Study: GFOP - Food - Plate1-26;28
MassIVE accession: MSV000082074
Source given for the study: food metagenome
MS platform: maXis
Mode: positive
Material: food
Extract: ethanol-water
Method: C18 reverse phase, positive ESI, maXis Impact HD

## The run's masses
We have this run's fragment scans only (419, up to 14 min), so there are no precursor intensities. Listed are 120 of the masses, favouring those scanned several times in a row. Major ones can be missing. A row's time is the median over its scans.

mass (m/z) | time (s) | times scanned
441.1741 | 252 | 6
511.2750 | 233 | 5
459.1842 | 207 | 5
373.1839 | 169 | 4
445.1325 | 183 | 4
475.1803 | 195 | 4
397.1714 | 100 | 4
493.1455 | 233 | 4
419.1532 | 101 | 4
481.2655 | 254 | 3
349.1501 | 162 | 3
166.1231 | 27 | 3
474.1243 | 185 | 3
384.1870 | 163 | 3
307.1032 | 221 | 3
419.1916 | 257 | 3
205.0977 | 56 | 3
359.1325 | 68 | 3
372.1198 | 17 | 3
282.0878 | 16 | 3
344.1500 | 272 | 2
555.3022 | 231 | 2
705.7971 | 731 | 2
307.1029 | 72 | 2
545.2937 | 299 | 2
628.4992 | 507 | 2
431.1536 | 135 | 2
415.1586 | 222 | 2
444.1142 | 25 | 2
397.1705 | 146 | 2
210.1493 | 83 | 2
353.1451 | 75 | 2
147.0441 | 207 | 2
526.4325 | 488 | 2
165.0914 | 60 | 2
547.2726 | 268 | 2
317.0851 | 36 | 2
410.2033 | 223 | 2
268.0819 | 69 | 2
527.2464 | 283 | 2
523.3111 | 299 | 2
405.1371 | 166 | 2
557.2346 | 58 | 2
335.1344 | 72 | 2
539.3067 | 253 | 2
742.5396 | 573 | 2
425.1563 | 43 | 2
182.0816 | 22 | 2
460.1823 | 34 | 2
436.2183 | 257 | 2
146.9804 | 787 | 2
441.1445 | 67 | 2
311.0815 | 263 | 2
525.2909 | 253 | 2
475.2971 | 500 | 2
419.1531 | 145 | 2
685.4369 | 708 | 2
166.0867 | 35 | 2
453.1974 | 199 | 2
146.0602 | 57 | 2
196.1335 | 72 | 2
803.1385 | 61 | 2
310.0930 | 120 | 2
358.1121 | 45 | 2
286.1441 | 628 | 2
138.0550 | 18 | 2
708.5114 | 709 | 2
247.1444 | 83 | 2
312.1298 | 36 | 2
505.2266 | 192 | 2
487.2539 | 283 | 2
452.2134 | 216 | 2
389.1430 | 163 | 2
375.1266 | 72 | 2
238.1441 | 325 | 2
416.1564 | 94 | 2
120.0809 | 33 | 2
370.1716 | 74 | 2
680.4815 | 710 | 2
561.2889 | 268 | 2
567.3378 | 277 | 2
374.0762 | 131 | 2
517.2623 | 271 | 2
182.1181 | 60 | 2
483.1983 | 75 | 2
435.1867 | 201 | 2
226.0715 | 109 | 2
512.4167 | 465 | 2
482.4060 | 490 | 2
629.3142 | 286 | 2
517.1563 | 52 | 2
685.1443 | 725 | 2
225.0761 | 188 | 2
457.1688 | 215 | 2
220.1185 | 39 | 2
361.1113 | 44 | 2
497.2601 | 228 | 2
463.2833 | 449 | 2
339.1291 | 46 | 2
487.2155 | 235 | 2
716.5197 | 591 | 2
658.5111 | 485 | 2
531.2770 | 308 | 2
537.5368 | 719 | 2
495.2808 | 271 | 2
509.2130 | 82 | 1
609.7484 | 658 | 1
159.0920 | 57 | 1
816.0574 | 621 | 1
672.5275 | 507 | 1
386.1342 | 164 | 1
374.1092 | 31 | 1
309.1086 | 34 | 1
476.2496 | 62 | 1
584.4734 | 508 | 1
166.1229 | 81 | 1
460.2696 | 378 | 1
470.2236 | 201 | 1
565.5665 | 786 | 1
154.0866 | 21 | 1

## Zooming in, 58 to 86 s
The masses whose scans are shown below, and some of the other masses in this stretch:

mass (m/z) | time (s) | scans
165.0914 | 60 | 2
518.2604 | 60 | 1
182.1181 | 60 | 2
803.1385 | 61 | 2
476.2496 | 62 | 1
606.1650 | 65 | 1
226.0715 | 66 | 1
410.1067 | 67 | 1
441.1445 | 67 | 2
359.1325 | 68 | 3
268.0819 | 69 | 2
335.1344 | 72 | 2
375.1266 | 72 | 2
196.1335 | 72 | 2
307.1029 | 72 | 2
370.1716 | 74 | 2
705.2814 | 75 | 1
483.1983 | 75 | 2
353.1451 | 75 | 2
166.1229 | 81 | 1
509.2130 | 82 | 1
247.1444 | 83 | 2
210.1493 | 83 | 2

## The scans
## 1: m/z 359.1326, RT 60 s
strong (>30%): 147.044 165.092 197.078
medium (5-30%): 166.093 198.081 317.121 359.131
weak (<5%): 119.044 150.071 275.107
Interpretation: Mass differences fit C2H2O to 317.121, C6H10O5 to 197.078.

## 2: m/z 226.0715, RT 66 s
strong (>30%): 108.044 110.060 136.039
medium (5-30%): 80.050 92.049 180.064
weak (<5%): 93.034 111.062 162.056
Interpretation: Assigned ions: 136.039 C7H6NO2+, 110.060 C6H8NO+, 108.044 C6H6NO+, 93.034 C6H5O+, 92.049 C6H6N+, 80.050 C5H6N+. Ion C10H12NO5+, likely [M+H]+ of C10H11NO5; structure open. Estimated probability 0.95.
Ranked candidates for C10H11NO5 [M+H]+: 0.11 O=C(CC(O)C(=O)O)Nc1ccccc1O (in silico) | 0.89 not listed

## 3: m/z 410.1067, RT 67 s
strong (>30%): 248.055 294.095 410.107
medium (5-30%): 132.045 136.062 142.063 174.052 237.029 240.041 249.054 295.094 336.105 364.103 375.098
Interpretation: Ion C16H21NNaO10+, likely [M+Na]+ of C16H21NO10; structure open. This ion alone may not settle the call. Estimated probability 0.86.

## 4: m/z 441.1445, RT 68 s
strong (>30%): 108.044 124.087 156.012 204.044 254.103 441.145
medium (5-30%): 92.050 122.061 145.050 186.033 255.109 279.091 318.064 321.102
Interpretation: Fragments: 254.103 C12H16NO5+, 124.087 C6H10N3+, 108.044 C6H6NO+. [M+H]+ of C18H24N4O7S, probably Cc1cc(C)nc(NS(=O)(=O)c2ccc(NC3OC(CO)C(O)C(O)C3O)cc2)n1. Estimated probability 0.76. Class: Benzene and substituted derivatives.
Ranked candidates for C18H24N4O7S [M+H]+: 0.76 Cc1cc(C)nc(NS(=O)(=O)c2ccc(NC3OC(CO)C(O)C(O)C3O)cc2)n1 | 0.24 not listed

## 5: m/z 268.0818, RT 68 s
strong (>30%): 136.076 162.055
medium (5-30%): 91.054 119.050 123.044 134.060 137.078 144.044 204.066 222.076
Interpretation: Ion C12H14NO6+, likely [M+H]+ of C12H13NO6; structure open. Estimated probability 0.98. Class: Carboxylic acids and derivatives.
Ranked candidates for C12H13NO6 [M+H]+: 0.16 O=C(O)CC(=O)NC(Cc1ccc(O)cc1)C(=O)O (in silico) | 0.84 not listed

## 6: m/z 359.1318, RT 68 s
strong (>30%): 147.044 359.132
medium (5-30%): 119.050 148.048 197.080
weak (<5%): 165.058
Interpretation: No annotation.

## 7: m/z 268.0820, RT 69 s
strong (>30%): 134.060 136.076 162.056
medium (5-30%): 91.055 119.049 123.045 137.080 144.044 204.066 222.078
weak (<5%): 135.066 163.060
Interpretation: Assigned product ions: 204.066 C11H10NO3+, 162.056 C9H8NO2+, 136.076 C8H10NO+, 134.060 C8H8NO+, 119.049 C8H7O+, 91.055 C7H7+. Ion C12H14NO6+, likely [M+H]+ of C12H13NO6; structure open. Estimated probability 0.98. Class: Carboxylic acids and derivatives.
Ranked candidates for C12H13NO6 [M+H]+: 0.16 O=C(O)CC(=O)NC(Cc1ccc(O)cc1)C(=O)O (in silico) | 0.84 not listed

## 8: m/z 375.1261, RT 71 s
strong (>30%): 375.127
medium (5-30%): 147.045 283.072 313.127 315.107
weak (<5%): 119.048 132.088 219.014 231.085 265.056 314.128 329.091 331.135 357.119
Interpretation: Ion C14H24NaO10+, likely [M+Na]+ of C14H24O10; structure open. This scan alone may not settle the call. Estimated probability 0.76.
Ranked candidates for C14H24O10 [M+Na]+: 0.33 CCOC1OC(COC(=O)CC(C)(O)CC(=O)O)C(O)C(O)C1O | 0.08 CCOC1OC(CO)C(OC(=O)CC(C)(O)CC(=O)O)C(O)C1O | 0.59 not listed

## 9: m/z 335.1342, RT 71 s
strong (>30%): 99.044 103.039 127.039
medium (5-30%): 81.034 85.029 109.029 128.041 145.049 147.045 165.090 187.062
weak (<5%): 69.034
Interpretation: Appears at about the same time as scan 8, and together they fit one molecule, C14H24O10, as [M+Na]+ there and [M+H-H2O]+ here. That would make the ion C14H23O9+.

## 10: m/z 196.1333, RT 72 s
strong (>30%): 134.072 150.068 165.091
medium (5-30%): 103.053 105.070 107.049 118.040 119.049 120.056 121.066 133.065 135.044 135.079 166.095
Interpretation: Fragments: 165.091 C10H13O2+, 133.065 C9H9O+. Composition C11H18NO2+; not identified further. Estimated probability 1.00. Class: Benzene and substituted derivatives.

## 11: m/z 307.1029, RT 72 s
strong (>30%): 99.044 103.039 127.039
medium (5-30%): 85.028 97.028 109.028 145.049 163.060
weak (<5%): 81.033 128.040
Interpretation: Peaks explained: 127.039 C6H7O3+, 103.039 C4H7O3+. Composition C12H19O9+; not identified further. Estimated probability 1.00.

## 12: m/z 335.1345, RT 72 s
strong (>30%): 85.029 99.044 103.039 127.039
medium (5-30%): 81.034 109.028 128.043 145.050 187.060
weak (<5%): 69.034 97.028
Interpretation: Appears at about the same time as scan 8, and the two masses fit one molecule, C14H24O10, as [M+Na]+ there and [M+H-H2O]+ here. So this ion is probably C14H23O9+.

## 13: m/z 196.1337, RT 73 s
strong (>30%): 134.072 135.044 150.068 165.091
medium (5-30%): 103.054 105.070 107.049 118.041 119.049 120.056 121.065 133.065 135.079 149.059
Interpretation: Losses: CH5N (methylamine) to 165.091. Diagnostic: 121.065 methoxybenzyl. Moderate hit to N-Methylhomoveratrylamine, CNCCc1ccc(OC)c(OC)c1; C11H17NO2 as [M+H]+. The formula is firmer than the structure.

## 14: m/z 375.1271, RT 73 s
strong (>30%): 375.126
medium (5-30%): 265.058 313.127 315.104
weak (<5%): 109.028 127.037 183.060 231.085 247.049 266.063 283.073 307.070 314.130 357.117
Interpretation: Peaks explained: 357.117 C14H22NaO9+, 313.127 C13H22NaO7+, 231.085 C8H16NaO6+, 127.037 C4H8NaO3+, 109.028 C6H5O2+. Composition C14H24NaO10+; not identified further. Estimated probability 0.92.
Ranked candidates for C14H24O10 [M+Na]+: 0.08 CCOC1OC(COC(=O)CC(C)(O)CC(=O)O)C(O)C(O)C1O | 0.05 CCOC1OC(CO)C(OC(=O)CC(C)(O)CC(=O)O)C(O)C1O | 0.03 CC(=O)OC1C(C)OC(OC2COC(CO)C(O)C2O)C(O)C1O | 0.84 not listed

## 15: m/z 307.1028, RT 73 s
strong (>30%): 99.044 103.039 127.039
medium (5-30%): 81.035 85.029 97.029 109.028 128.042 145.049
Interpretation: Fragments: 127.039 C6H7O3+, 99.044 C5H7O2+. Composition C12H19O9+; not identified further. Estimated probability 1.00.

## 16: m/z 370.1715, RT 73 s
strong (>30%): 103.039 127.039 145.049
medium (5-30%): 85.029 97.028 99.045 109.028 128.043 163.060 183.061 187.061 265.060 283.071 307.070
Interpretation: Appears at about the same time as scan 8, and the two masses fit one molecule, C14H24O10, as [M+Na]+ there and [M+NH4]+ here. So this ion is probably C14H28NO10+.
Ranked candidates for C14H24O10 [M+NH4]+: 0.23 CCOC1OC(COC(=O)CC(C)(O)CC(=O)O)C(O)C(O)C1O | 0.07 CCOC1OC(CO)C(OC(=O)CC(C)(O)CC(=O)O)C(O)C1O | 0.70 not listed

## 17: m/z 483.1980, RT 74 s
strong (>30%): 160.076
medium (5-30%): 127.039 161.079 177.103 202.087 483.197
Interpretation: Assigned product ions: 202.087 C12H12NO2+, 160.076 C10H10NO+. Composition C22H31N2O10+; not identified further. Estimated probability 0.96.

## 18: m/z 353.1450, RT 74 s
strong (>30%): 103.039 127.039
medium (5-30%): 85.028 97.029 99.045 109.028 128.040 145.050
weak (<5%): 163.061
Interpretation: Comes out with scan 8, and the two masses fit one molecule, C14H24O10, as [M+Na]+ there and [M+H]+ here. The ion is then C14H25O10+.

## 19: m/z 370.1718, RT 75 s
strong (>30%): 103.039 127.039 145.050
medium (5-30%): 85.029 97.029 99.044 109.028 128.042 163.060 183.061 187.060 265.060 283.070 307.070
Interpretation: Elutes with scan 8, and together they fit one molecule, C14H24O10, as [M+Na]+ there and [M+NH4]+ here. The ion is then C14H28NO10+.
Ranked candidates for C14H24O10 [M+NH4]+: 0.23 CCOC1OC(COC(=O)CC(C)(O)CC(=O)O)C(O)C(O)C1O | 0.07 CCOC1OC(CO)C(OC(=O)CC(C)(O)CC(=O)O)C(O)C1O | 0.70 not listed

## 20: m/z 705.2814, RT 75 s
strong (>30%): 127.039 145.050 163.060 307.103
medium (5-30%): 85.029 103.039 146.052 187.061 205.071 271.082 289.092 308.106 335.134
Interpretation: By mass alone: 163.060 C6H11O5+, 145.050 C6H9O4+, 127.039 C6H7O3+, 103.039 C4H7O3+, 85.029 C4H5O2+. Commonly read as 163.060 (hexose oxonium), though other structures fit.

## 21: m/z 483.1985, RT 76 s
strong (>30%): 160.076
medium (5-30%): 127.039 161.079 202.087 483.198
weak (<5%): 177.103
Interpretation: Assigned product ions: 202.087 C12H12NO2+, 177.103 C10H13N2O+, 160.076 C10H10NO+, 127.039 C6H7O3+. Composition C22H31N2O10+; not identified further. Estimated probability 0.96.

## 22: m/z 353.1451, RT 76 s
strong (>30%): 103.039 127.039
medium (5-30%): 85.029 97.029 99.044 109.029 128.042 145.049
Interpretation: Comes out with scan 8, and the two masses fit one molecule, C14H24O10, as [M+Na]+ there and [M+H]+ here. That would make the ion C14H25O10+.

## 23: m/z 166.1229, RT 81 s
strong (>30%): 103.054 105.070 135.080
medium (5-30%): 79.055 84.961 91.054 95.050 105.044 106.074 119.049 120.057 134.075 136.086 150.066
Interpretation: Composition C10H16NO+; not identified further. Estimated probability 1.00.

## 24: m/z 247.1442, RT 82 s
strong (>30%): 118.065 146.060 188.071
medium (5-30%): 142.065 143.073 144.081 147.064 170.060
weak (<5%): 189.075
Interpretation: Assigned ions: 188.071 C11H10NO2+, 146.060 C9H8NO+. Composition C14H19N2O2+; not identified further. Estimated probability 1.00. Class: Carboxylic acids and derivatives.

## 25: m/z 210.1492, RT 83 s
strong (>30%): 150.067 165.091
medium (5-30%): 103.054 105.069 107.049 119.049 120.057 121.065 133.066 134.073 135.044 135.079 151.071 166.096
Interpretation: Composition C12H20NO2+; not identified further. Estimated probability 1.00. Class: Benzene and substituted derivatives.

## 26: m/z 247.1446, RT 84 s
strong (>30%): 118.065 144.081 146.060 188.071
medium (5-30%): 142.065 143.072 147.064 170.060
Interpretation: Peaks explained: 188.071 C11H10NO2+, 170.060 C11H8NO+, 146.060 C9H8NO+, 144.081 C10H10N+, 142.065 C10H8N+, 118.065 C8H8N+. Composition C14H19N2O2+; not identified further. Estimated probability 1.00. Class: Carboxylic acids and derivatives.

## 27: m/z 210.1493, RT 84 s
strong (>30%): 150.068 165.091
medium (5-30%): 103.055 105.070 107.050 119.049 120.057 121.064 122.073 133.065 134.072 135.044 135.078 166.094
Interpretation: Fragment formulas: 165.091 C10H13O2+, 133.065 C9H9O+, 121.064 C8H9O+, 107.050 C7H7O+, 105.070 C8H9+, 103.055 C8H7+. Composition C12H20NO2+; not identified further. Estimated probability 1.00. Class: Benzene and substituted derivatives.

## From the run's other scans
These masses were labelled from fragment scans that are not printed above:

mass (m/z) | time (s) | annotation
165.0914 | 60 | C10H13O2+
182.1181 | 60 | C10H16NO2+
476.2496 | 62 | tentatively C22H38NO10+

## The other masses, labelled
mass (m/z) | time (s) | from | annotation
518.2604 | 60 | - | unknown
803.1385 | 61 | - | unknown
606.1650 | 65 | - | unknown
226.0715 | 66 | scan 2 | probably C10H11NO5 [M+H]+
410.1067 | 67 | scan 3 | probably C16H21NO10 [M+Na]+
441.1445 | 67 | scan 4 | likely Cc1cc(C)nc(NS(=O)(=O)c2ccc(NC3OC(CO)C(O)C(O)C3O)cc2)n1, C18H24N4O7S [M+H]+
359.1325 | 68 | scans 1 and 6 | unknown
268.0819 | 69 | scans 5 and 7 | probably C12H13NO6 [M+H]+
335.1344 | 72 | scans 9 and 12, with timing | probably [M+H-H2O]+ of the molecule that gives 353.1451 (C14H24O10)
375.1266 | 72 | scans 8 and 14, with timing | probably [M+Na]+ of the molecule that gives 353.1451 (C14H24O10)
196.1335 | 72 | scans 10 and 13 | tentatively N-Methylhomoveratrylamine or an isomer, C11H17NO2 [M+H]+
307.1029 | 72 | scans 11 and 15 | C12H19O9+
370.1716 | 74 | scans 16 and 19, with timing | probably [M+NH4]+ of the molecule that gives 353.1451 (C14H24O10)
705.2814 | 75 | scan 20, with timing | probably [2M+H]+ of the molecule that gives 353.1451 (C14H24O10)
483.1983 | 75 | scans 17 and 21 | C22H31N2O10+
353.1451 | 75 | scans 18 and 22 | probably C14H24O10 [M+H]+
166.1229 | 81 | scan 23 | C10H16NO+
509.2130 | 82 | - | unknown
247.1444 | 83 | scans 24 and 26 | C14H19N2O2+
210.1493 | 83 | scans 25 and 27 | C12H20NO2+

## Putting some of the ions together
- At 75 s, 5 masses probably come from one molecule, C14H24O10: 353.1451 [M+H]+, 375.1266 [M+Na]+, 370.1716 [M+NH4]+, 335.1344 [M+H-H2O]+ and 705.2814 [2M+H]+.